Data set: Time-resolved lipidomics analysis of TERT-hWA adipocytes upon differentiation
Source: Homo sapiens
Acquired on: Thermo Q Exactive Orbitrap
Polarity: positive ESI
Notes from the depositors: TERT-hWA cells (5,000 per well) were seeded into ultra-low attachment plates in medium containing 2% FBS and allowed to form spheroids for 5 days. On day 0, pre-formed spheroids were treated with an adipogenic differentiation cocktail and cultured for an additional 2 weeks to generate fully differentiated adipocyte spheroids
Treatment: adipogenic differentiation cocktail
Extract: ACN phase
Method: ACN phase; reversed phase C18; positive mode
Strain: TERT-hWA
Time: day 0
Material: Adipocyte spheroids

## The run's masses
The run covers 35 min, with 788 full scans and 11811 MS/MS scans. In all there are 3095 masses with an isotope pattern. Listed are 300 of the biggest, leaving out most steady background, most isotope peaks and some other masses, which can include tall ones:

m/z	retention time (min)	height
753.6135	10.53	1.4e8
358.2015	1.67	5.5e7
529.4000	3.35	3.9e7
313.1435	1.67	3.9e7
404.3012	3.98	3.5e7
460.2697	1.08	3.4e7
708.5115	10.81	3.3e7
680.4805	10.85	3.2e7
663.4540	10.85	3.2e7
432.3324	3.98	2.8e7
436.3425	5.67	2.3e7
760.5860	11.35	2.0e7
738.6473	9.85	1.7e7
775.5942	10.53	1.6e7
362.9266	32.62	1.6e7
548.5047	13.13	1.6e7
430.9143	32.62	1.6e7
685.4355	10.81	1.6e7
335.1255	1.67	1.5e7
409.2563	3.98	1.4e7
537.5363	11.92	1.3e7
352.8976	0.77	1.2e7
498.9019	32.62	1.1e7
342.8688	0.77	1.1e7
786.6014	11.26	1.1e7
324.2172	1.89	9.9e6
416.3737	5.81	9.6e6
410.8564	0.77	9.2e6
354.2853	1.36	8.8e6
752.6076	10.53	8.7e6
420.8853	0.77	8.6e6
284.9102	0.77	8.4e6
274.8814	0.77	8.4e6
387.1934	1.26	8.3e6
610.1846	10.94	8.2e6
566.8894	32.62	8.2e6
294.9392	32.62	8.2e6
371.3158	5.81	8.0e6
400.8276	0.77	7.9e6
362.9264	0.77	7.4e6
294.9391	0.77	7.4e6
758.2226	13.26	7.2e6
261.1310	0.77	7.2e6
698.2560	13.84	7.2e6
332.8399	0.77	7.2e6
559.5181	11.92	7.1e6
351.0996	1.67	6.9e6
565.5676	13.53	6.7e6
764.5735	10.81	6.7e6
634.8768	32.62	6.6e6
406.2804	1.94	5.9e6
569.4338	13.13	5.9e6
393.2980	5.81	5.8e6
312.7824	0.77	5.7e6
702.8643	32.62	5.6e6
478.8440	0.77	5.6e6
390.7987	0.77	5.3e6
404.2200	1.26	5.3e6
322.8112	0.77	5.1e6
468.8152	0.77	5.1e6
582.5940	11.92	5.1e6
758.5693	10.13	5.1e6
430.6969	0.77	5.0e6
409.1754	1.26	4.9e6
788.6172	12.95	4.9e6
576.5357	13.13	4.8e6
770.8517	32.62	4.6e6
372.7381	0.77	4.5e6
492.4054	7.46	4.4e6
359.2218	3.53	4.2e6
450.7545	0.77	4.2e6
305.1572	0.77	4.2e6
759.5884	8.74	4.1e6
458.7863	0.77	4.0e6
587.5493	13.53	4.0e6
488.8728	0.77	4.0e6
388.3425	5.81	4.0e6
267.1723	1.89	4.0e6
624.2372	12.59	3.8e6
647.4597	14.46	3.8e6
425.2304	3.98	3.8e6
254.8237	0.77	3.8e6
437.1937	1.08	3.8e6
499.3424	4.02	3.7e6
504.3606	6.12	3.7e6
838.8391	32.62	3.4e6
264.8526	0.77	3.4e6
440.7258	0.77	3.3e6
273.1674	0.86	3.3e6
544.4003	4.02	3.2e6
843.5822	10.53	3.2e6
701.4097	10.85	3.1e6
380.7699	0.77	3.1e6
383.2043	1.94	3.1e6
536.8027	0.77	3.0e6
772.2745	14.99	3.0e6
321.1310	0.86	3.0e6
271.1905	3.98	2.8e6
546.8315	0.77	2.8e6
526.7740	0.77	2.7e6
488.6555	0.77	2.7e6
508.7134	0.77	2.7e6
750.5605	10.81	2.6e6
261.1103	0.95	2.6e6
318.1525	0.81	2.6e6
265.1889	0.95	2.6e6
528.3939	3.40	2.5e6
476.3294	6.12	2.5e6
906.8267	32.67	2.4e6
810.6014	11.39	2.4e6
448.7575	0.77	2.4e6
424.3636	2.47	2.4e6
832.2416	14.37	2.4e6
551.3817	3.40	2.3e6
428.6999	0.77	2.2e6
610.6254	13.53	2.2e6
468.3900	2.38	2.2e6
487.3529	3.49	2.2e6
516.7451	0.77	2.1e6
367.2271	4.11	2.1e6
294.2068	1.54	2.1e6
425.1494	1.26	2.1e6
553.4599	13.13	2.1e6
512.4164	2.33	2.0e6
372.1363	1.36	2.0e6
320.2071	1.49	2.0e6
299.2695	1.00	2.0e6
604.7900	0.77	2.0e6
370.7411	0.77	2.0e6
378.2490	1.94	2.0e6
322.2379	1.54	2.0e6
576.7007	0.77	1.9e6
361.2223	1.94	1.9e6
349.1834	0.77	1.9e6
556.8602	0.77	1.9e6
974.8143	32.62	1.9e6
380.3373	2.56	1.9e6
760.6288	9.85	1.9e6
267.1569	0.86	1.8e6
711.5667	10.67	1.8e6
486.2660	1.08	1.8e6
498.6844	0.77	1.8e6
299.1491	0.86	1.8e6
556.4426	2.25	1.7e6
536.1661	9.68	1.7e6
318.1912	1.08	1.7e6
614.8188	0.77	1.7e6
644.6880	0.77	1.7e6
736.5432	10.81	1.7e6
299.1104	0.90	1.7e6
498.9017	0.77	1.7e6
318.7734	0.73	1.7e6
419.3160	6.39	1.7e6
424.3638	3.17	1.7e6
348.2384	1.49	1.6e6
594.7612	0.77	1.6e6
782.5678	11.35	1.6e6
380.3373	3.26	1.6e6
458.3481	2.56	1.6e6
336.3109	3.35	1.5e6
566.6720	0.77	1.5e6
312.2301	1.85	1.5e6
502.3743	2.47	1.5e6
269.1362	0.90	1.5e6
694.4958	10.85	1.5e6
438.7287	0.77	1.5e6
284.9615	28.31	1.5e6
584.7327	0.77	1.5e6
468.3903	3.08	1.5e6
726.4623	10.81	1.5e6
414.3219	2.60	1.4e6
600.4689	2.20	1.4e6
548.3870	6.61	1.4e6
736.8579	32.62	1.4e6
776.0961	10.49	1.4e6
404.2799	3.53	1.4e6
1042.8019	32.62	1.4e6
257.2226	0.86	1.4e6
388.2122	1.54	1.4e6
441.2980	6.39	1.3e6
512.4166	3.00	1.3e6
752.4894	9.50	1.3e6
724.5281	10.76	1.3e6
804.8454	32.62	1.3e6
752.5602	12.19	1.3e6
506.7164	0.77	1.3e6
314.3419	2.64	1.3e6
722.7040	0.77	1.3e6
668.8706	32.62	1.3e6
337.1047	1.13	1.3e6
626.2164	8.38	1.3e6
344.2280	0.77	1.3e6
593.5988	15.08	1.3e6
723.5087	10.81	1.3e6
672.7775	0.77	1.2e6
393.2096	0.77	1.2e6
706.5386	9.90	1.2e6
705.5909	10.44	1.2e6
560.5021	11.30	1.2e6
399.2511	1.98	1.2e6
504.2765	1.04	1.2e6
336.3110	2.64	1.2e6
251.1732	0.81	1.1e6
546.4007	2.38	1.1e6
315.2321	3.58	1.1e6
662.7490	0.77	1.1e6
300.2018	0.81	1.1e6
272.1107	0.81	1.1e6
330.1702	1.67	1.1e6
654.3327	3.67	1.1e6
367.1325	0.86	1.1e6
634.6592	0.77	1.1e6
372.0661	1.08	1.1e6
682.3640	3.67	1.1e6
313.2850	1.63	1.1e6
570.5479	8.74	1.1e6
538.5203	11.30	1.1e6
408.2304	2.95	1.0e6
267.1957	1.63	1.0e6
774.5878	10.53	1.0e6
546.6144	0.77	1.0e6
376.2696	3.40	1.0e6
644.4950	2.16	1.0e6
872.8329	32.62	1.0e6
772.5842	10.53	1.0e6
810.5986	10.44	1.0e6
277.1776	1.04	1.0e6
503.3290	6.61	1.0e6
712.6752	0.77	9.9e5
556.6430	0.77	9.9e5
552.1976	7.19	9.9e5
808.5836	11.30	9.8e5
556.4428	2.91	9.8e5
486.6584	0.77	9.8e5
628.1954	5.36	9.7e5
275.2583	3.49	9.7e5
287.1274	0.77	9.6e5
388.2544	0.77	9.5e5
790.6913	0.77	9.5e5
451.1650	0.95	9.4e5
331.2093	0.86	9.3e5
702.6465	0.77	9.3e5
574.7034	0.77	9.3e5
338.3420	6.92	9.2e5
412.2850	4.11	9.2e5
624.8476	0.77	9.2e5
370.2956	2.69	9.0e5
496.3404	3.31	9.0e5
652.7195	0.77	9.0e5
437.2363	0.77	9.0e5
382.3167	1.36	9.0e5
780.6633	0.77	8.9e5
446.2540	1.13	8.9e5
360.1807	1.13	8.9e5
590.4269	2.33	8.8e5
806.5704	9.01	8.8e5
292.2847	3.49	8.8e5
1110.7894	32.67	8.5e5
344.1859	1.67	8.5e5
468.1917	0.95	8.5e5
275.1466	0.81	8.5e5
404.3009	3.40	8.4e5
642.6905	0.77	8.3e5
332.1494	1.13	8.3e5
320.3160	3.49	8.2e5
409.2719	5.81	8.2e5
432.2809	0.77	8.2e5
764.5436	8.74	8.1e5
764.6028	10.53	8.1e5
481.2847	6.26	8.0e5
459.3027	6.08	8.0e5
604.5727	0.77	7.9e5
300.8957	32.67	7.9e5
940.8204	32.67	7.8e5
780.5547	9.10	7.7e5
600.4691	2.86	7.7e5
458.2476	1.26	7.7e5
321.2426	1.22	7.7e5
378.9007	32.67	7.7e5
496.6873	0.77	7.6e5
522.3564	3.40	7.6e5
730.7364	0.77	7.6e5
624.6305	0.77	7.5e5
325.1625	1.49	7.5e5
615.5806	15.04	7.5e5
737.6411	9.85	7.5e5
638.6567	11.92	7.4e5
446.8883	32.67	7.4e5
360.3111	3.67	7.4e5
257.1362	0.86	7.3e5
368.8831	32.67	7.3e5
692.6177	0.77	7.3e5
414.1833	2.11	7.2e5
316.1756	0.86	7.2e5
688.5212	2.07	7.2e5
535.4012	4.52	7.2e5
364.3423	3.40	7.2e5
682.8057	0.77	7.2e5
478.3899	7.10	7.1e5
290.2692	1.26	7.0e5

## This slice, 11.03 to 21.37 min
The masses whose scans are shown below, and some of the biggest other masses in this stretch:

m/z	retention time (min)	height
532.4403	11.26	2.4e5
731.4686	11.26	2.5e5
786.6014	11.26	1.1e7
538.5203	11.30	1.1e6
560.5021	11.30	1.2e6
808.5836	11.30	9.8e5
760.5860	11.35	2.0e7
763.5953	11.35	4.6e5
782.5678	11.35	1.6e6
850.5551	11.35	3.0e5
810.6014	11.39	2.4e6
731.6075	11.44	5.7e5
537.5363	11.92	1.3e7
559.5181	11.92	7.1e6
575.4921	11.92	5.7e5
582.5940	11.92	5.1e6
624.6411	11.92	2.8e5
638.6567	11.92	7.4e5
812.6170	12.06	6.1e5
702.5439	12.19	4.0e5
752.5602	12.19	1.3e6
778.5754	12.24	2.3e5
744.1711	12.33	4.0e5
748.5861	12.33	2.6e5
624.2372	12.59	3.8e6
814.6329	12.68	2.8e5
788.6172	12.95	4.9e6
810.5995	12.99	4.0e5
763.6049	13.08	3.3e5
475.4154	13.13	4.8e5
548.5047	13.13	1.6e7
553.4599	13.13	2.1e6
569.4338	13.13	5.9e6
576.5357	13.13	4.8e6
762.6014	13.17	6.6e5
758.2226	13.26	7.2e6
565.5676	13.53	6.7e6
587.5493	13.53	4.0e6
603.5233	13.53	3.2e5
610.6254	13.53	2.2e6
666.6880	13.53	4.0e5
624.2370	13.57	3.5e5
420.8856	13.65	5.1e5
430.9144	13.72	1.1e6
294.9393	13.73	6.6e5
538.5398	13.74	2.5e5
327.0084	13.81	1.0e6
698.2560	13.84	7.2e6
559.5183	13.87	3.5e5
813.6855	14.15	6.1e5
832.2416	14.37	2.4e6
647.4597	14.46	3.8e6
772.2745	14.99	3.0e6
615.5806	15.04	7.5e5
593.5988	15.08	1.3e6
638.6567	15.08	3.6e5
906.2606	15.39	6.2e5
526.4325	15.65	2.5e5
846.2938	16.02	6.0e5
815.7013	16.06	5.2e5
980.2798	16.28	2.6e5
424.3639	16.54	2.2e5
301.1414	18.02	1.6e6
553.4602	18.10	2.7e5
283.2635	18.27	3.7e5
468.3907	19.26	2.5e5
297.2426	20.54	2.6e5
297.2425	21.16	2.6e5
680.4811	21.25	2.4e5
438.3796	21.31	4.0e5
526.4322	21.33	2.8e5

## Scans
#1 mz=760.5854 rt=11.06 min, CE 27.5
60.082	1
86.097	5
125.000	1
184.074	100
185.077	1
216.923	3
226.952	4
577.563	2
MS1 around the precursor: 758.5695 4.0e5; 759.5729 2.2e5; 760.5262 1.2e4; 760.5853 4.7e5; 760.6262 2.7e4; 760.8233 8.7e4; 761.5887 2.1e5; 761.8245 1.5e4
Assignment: PC 34:1, C42H82NO8P, [M+H]+; phosphatidylcholine by its class-specific fragments.
Fragment ions: 86.097 C5H12N+; 184.074 C5H15NO4P+

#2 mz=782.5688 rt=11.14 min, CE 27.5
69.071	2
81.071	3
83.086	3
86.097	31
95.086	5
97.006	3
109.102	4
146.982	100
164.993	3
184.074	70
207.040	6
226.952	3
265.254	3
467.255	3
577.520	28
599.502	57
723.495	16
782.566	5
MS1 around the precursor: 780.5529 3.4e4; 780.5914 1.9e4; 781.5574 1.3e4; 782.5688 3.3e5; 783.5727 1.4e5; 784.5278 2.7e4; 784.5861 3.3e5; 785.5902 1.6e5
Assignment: Elutes with scan 1, and the two masses fit one molecule, C42H82NO8P, as [M+H]+ there and [M+Na]+ here. [M+Na]+ of PC 34:1, C42H82NO8P. (p = 0.94).
Fragment ions: 86.097 C5H12N+; 95.086 C7H11+; 109.102 C8H13+; 146.982 C2H5NaO4P+; 207.040 C5H13NaO5P+; 577.520 C37H69O4+; 599.502 C37H68NaO4+ (C5H14NO4P lost); 723.495 C39H73NaO8P+ (C3H9N lost); 782.566 precursor

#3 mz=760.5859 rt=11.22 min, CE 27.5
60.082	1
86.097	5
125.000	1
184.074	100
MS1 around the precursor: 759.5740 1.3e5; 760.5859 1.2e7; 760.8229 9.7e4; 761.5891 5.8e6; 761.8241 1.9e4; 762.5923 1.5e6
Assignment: Likely formula C42H82NO8P ([M+H]+, ion C42H83NO8P+). (p = 0.94).
Fragment ions: 86.097 C5H12N+; 184.074 C5H15NO4P+

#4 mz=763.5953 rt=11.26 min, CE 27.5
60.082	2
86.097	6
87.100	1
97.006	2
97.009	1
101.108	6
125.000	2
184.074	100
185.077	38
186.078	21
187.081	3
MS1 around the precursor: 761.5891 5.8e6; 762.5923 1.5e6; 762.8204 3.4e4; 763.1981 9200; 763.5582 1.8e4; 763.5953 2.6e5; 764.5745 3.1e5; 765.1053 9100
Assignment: Best ion formula, uncertain: C41H84N2O8P+. (p = 0.68).
Fragment ions: 86.097 C5H12N+; 101.108 C5H13N2+; 184.074 C5H15NO4P+

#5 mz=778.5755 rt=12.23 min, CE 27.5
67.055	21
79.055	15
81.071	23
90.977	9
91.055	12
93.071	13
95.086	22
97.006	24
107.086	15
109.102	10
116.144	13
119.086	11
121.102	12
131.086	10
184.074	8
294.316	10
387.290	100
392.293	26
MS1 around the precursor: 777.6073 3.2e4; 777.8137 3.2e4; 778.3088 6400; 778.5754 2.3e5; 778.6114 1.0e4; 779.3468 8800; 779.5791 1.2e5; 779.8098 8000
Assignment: Best ion formula, uncertain: C45H81NO7P+. The call may need more than this one scan. (p = 0.74).
Fragment ions: 67.055 C5H7+; 79.055 C6H7+; 81.071 C6H9+; 91.055 C7H7+; 93.071 C7H9+; 95.086 C7H11+; 107.086 C8H11+; 109.102 C8H13+; 116.144 C7H18N+; 119.086 C9H11+; 121.102 C9H13+; 131.086 C10H11+; 184.074 C5H15NO4P+; 294.316 C20H40N+; 387.290 C25H39O3+; 392.293 C20H43NO4P+

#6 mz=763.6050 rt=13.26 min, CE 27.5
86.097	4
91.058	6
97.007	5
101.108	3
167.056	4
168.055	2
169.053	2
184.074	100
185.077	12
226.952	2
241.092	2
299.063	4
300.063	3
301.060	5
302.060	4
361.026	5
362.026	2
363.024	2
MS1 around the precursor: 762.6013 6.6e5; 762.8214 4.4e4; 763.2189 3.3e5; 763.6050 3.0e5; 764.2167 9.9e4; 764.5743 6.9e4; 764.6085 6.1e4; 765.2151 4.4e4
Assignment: Probably PC 34:0, C42H84NO8P, as [M+H]+. The selected precursor is its M+1 isotope peak. (p = 0.85) The spectrum may be mixed.

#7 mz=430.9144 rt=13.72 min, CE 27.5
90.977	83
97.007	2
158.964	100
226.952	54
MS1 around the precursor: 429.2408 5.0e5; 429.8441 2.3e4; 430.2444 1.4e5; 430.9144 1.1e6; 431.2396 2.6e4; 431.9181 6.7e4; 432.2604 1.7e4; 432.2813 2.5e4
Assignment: Likely salt cluster ion. (p = 0.84)

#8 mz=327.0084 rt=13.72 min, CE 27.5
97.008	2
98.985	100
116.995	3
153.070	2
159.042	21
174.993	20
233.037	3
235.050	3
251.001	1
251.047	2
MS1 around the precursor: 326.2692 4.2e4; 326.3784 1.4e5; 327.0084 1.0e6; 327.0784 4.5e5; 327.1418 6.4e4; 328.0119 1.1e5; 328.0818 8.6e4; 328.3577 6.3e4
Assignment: Best ion formula, uncertain: C9H19Cl3O4P+.

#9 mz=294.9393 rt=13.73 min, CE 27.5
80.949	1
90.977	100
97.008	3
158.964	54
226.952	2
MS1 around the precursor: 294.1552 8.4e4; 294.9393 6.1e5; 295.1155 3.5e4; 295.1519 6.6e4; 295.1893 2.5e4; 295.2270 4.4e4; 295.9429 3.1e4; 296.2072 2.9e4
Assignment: Likely salt cluster ion. (p = 0.80)

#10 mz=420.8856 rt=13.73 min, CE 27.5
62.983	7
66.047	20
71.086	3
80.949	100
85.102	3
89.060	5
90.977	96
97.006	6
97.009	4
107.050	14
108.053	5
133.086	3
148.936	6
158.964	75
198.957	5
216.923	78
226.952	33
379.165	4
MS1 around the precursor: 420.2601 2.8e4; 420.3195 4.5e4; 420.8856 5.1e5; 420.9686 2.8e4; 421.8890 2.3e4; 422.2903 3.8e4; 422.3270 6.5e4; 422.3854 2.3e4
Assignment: Likely inorganic or metal-containing ion. (p = 0.80)

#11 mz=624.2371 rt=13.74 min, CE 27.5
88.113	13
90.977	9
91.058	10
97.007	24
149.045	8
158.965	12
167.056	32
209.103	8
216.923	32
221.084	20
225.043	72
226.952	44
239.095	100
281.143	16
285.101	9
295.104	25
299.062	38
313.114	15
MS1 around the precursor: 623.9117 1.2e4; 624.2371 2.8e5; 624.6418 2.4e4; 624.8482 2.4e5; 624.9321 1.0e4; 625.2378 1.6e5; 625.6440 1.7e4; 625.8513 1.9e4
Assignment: Likely siloxane background ion. (p = 0.95)

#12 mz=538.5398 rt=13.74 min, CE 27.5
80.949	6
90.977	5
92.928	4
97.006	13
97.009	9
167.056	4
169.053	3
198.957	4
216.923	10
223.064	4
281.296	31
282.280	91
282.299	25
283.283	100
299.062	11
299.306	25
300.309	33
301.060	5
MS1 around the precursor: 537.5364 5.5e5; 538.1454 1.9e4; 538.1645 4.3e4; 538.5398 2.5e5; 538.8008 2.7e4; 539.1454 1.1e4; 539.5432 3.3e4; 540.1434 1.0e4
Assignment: Ion formula C34H69N2O2+; adduct and structure open. The selected precursor is its M+1 isotope peak.

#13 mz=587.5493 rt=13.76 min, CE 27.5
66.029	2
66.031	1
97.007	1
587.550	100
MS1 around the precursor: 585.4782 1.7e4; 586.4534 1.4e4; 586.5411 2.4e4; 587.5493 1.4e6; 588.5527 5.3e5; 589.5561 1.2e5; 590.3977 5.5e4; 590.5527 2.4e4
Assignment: Ion formula C36H72N2NaO2+; adduct and structure open. This ion alone may not settle the call.

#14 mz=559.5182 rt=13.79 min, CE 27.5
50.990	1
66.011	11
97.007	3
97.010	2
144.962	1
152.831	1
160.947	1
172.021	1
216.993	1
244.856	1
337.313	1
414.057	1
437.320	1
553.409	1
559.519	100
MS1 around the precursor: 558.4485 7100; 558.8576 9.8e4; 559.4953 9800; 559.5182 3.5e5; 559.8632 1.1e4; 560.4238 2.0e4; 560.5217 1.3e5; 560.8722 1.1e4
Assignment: [M+Na]+ of C34H68N2O2; a weak lead is N-[2-(hexadecanoylamino)ethyl]hexadecanamide, CCCCCCCCCCCCCCCC(=O)NCCNC(=O)CCCCCCCCCCCCCCC or something close to it. This ion alone may not settle the call. (p = 0.68).
Fragment ions: 66.011 C4H2O+•; 559.519 precursor

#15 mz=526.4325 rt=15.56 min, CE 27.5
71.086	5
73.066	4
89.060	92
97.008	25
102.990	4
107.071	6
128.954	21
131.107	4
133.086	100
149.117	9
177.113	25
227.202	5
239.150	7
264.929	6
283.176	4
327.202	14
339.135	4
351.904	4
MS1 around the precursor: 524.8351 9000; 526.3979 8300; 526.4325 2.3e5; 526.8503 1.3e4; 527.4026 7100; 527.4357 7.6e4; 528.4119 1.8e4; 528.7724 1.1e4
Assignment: Likely formula C27H56O8 ([M+NH4]+, ion C27H60NO8+). (p = 0.90).
Fragment ions: 71.086 C5H11+; 73.066 C4H9O+; 107.071 C4H11O3+; 149.117 C7H17O3+; 227.202 C14H27O2+; 239.150 C10H23O6+; 283.176 C12H27O7+; 327.202 C14H31O8+ (C13H29N lost)
Ranked candidates for C27H56O8 [M+NH4]+: CCCCCCCCCCCCCOCCOCCOCCOCCOCCOCCOCCO (27%); CC(C)CCCCCCCCCCOCCOCCOCCOCCOCCOCCOCCO (7%); CCCCCCCCCCCC(C)OCCOCCOCCOCCOCCOCCOCCO (in silico) (4%); not listed (62%)

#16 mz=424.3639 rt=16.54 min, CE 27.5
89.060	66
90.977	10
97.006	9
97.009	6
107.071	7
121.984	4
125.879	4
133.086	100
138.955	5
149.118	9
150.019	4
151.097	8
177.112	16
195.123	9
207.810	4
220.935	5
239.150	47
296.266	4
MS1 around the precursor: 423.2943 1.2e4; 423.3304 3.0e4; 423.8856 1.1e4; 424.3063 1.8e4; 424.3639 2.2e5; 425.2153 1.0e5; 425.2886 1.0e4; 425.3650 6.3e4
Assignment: [M+NH4]+ of C22H46O6; probably Laureth-5, CCCCCCCCCCCCOCCOCCOCCOCCOCCO or a near isomer. (p = 0.76). Likely class: Organooxygen compounds.
Fragment ions: 107.071 C4H11O3+; 149.118 C7H17O3+; 151.097 C6H15O4+; 195.123 C8H19O5+; 239.150 C10H23O6+ (C12H27N lost)
Ranked candidates for C22H46O6 [M+NH4]+: Laureth-5, CCCCCCCCCCCCOCCOCCOCCOCCOCCO (48%); CCCCCCCCCCC(C)OCCOCCOCCOCCOCCO (17%); CCCCCCCCCC(CC)OCCOCCOCCOCCOCCO (9%); CCCCCCCC(CCCC)OCCOCCOCCOCCOCCO (4%); not listed (22%)

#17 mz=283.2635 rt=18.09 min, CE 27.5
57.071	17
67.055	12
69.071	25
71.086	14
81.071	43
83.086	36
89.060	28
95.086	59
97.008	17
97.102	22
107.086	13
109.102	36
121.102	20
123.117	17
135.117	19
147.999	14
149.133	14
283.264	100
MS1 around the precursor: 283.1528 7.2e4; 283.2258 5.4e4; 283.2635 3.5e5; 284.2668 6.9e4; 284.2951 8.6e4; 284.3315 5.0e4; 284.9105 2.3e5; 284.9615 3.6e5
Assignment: Likely formula C18H34O2 ([M+H]+, ion C18H35O2+). (p = 0.80).
Fragment ions: 57.071 C4H9+; 67.055 C5H7+; 69.071 C5H9+; 71.086 C5H11+; 81.071 C6H9+; 83.086 C6H11+; 95.086 C7H11+ (C11H24O2 lost); 97.102 C7H13+ (C11H22O2 lost); 107.086 C8H11+; 109.102 C8H13+ (C10H22O2 lost); 121.102 C9H13+; 123.117 C9H15+ (C9H20O2 lost); 135.117 C10H15+; 149.133 C11H17+; 283.264 precursor

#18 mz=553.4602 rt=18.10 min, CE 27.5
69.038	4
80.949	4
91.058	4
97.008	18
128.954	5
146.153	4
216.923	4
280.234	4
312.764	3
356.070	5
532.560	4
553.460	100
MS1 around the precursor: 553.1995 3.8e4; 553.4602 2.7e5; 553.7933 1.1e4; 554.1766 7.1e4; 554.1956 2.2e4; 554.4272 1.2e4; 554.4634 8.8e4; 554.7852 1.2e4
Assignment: Ion formula C35H62NaO3+; adduct and structure open. This ion alone may not settle the call.

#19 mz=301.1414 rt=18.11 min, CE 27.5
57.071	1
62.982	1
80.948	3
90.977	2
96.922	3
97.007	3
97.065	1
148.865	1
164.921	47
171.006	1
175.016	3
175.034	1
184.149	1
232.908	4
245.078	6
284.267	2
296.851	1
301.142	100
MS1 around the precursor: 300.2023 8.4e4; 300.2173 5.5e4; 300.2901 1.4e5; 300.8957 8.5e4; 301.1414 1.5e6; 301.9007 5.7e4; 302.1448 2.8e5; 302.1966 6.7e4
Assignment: Best ion formula, uncertain: C16H22NaO4+. A better scan would help confirm this.

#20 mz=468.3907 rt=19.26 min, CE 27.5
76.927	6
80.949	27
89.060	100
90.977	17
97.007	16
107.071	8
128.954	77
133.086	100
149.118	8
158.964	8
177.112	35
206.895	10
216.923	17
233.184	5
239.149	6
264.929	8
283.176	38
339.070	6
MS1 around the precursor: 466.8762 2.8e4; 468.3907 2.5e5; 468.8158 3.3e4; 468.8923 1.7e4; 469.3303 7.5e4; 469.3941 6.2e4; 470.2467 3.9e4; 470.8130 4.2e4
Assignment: Likely formula C24H50O7 ([M+NH4]+, ion C24H54NO7+). (p = 0.79).
Fragment ions: 107.071 C4H11O3+; 149.118 C7H17O3+; 239.149 C10H23O6+; 283.176 C12H27O7+ (C12H27N lost)
Ranked candidates for C24H50O7 [M+NH4]+: Hexaethylene glycol monododecyl ether, CCCCCCCCCCCCOCCOCCOCCOCCOCCOCCO (28%); not listed (72%)

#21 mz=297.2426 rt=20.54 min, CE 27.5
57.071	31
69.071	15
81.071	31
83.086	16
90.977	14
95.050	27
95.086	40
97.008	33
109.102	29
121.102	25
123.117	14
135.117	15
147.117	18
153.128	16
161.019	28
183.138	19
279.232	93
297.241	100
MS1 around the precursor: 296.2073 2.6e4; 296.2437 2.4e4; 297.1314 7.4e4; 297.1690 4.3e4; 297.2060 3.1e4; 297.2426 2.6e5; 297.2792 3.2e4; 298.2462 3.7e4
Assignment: Precursor loses H2O to 279.232. Low-mass fragments fit 153.128 C10H17O+, 135.117 C10H15+, 123.117 C9H15+, 121.102 C9H13+, 109.102 C8H13+, 95.086 C7H11+, 95.050 C6H7O+.

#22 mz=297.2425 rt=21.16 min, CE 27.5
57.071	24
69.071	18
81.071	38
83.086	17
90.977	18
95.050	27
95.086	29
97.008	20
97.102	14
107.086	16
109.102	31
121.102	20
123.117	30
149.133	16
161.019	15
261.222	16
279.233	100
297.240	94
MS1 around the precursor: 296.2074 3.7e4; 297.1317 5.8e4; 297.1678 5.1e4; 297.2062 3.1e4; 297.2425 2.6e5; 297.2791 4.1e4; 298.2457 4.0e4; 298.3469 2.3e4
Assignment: Precursor loses H2O to 279.233, 2 H2O to 261.222. Low-mass fragments fit 149.133 C11H17+, 123.117 C9H15+, 121.102 C9H13+, 109.102 C8H13+, 107.086 C8H11+, 97.102 C7H13+, 95.086 C7H11+, 95.050 C6H7O+, 83.086 C6H11+.

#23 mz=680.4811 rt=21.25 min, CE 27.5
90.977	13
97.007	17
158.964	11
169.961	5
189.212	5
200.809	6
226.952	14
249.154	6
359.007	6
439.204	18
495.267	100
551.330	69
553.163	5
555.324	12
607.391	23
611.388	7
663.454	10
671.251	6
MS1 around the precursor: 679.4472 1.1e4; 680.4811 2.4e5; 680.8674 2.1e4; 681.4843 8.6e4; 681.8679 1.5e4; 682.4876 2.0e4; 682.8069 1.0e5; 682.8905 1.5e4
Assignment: Ion formula C42H67NO4P+; adduct and structure open. This ion alone may not settle the call. (p = 0.97).
Fragment ions: 439.204 C26H32O4P+; 495.267 C30H40O4P+ (C12H27N lost); 551.330 C34H48O4P+ (C8H19N lost); 663.454 C42H64O4P+ (NH3 lost)

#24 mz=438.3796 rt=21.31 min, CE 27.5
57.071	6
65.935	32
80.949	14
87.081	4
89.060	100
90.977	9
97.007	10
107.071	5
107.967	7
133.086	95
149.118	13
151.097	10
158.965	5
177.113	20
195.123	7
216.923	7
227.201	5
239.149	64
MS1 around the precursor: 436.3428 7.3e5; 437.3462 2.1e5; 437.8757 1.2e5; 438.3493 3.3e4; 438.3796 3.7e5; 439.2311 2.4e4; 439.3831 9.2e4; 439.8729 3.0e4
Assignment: Likely formula C23H48O6 ([M+NH4]+, ion C23H52NO6+). (p = 0.91).
Fragment ions: 57.071 C4H9+; 87.081 C5H11O+; 107.071 C4H11O3+; 149.118 C7H17O3+; 151.097 C6H15O4+; 195.123 C8H19O5+; 227.201 C14H27O2+; 239.149 C10H23O6+ (C13H29N lost)

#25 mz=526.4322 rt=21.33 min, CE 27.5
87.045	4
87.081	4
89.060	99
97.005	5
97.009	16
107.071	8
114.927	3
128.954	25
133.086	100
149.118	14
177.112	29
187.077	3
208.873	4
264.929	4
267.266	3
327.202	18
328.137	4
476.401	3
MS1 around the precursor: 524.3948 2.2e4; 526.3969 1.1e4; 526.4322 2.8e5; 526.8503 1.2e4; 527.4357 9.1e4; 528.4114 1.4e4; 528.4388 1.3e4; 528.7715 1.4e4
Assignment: Likely formula C27H56O8 ([M+NH4]+, ion C27H60NO8+). (p = 0.91). Likely class: Organooxygen compounds.
Fragment ions: 87.045 C4H7O2+; 107.071 C4H11O3+; 149.118 C7H17O3+; 327.202 C14H31O8+ (C13H29N lost)
Ranked candidates for C27H56O8 [M+NH4]+: CCCCCCCCCCCCCOCCOCCOCCOCCOCCOCCOCCO (27%); CC(C)CCCCCCCCCCOCCOCCOCCOCCOCCOCCOCCO (7%); CCCCCCCCCCCC(C)OCCOCCOCCOCCOCCOCCOCCO (in silico) (4%); not listed (62%)

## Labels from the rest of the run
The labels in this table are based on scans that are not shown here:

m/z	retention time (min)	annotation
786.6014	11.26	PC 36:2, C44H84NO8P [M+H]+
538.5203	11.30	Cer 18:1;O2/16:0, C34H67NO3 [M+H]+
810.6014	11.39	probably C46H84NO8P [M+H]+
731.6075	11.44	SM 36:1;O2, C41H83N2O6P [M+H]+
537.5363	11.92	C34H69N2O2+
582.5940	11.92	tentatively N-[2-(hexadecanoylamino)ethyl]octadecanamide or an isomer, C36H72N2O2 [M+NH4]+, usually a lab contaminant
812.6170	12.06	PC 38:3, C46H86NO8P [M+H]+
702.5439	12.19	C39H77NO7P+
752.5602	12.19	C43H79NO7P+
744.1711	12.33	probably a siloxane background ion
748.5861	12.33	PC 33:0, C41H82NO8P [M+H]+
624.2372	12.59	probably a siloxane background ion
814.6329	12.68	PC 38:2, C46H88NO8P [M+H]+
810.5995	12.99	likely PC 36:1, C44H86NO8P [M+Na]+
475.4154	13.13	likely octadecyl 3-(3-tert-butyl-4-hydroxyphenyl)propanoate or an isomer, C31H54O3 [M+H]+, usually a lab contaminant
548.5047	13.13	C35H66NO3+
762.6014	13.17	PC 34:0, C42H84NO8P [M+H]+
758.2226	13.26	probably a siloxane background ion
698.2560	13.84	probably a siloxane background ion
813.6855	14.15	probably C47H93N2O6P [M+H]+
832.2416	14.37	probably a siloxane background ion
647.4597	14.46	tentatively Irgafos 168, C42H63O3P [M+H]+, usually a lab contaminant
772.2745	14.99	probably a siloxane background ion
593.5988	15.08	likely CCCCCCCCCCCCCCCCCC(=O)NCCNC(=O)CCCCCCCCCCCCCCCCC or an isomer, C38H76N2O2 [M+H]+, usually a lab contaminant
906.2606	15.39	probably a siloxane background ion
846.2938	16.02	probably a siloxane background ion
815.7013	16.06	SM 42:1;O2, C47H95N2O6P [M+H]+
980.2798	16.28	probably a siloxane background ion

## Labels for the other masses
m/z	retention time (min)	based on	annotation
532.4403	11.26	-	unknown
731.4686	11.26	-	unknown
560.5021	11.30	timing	probably [M+Na]+ of the molecule that gives 538.5203 (Cer 18:1;O2/16:0)
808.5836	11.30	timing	probably [M+Na]+ of the molecule that gives 786.6014 (PC 36:2)
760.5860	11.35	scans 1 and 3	PC 34:1, C42H82NO8P [M+H]+
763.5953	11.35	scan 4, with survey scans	probably an isotope peak of 760.5860, and not the ion that its scan alone suggests
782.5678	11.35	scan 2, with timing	probably [M+Na]+ of the molecule that gives 760.5860 (PC 34:1)
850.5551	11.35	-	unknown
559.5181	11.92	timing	probably [M+Na]+ of the molecule that gives 537.5363 (C34H68N2O2)
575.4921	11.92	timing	probably [M+K]+ of the molecule that gives 537.5363 (C34H68N2O2)
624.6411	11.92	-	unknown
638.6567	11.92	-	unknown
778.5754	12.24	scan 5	tentatively C45H81NO7P+
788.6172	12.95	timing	probably [M+H]+ of the molecule that gives 810.5995 (likely PC 36:1)
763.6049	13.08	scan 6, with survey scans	probably an isotope peak of 762.6014
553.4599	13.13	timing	probably [M+Na]+ of the molecule that gives 548.5047 (C35H62O3)
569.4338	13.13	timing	probably [M+K]+ of the molecule that gives 548.5047 (C35H62O3)
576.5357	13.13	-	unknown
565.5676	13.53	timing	probably [M+H]+ of the molecule that gives 587.5493 (C36H72N2O2)
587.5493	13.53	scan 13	probably C36H72N2NaO2+, which with 565.5676 and 603.5233 fits [M+Na]+ of C36H72N2O2
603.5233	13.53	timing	probably [M+K]+ of the molecule that gives 587.5493 (C36H72N2O2)
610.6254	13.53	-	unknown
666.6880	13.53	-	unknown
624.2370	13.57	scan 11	probably a siloxane background ion
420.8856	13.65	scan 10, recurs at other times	probably an inorganic or metal-containing ion (perhaps background, or a peak's tail)
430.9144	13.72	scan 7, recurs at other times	probably a salt cluster ion (perhaps background, or a peak's tail)
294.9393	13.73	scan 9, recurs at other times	probably a salt cluster ion (perhaps background, or a peak's tail)
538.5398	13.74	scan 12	perhaps an isotope peak of C34H69N2O2+
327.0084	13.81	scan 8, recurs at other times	tentatively C9H19Cl3O4P+ (perhaps background, or a peak's tail)
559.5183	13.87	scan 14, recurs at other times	tentatively N-[2-(hexadecanoylamino)ethyl]hexadecanamide or an isomer, C34H68N2O2 [M+Na]+, usually a lab contaminant (perhaps background, or a peak's tail)
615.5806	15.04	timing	probably [M+Na]+ of the molecule that gives 593.5988 (C38H76N2O2), usually a lab contaminant
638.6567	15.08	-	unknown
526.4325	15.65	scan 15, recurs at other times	probably C27H56O8 [M+NH4]+ (perhaps background, or a peak's tail)
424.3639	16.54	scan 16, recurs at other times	likely Laureth-5 or an isomer, C22H46O6 [M+NH4]+, usually a lab contaminant (perhaps background, or a peak's tail)
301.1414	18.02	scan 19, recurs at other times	tentatively C16H22NaO4+ (perhaps background, or a peak's tail)
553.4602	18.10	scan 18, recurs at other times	probably C35H62NaO3+ (perhaps background, or a peak's tail)
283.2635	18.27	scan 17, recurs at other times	probably C18H34O2 [M+H]+ (perhaps background, or a peak's tail)
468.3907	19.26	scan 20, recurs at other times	probably C24H50O7 [M+NH4]+ (perhaps background, or a peak's tail)
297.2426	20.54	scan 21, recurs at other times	unknown (perhaps background, or a peak's tail)
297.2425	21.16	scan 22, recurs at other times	unknown (perhaps background, or a peak's tail)
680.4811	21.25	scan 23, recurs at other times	probably C42H67NO4P+ (perhaps background, or a peak's tail)
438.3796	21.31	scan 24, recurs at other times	probably C23H48O6 [M+NH4]+ (perhaps background, or a peak's tail)
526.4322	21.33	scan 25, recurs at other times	probably C27H56O8 [M+NH4]+ (perhaps background, or a peak's tail)

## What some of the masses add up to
- At 11.26 min, 2 masses probably come from one molecule, PC 36:2 (C44H84NO8P): 786.6014 [M+H]+ and 808.5836 [M+Na]+.
- At 11.30 min, 2 masses probably come from one molecule, Cer 18:1;O2/16:0 (C34H67NO3): 538.5203 [M+H]+ and 560.5021 [M+Na]+.
- At 11.35 min, 2 masses probably come from one molecule, PC 34:1 (C42H82NO8P): 760.5860 [M+H]+ and 782.5678 [M+Na]+.
- At 11.92 min, 3 masses probably come from one molecule, C34H68N2O2: 537.5363 [M+H]+, 559.5181 [M+Na]+ and 575.4921 [M+K]+.
- At 12.99 min, 2 masses probably come from one molecule, likely PC 36:1 (C44H86NO8P): 810.5995 [M+Na]+ and 788.6172 [M+H]+.
- At 13.13 min, 3 masses probably come from one molecule, C35H62O3: 548.5047 [M+NH4]+, 553.4599 [M+Na]+ and 569.4338 [M+K]+.
- At 13.53 min, 3 masses probably come from one molecule, C36H72N2O2: 587.5493 [M+Na]+, 565.5676 [M+H]+ and 603.5233 [M+K]+.
- At 15.08 min, 2 masses probably come from one molecule, likely CCCCCCCCCCCCCCCCCC(=O)NCCNC(=O)CCCCCCCCCCCCCCCCC or an isomer (C38H76N2O2), usually a lab contaminant: 593.5988 [M+H]+ and 615.5806 [M+Na]+.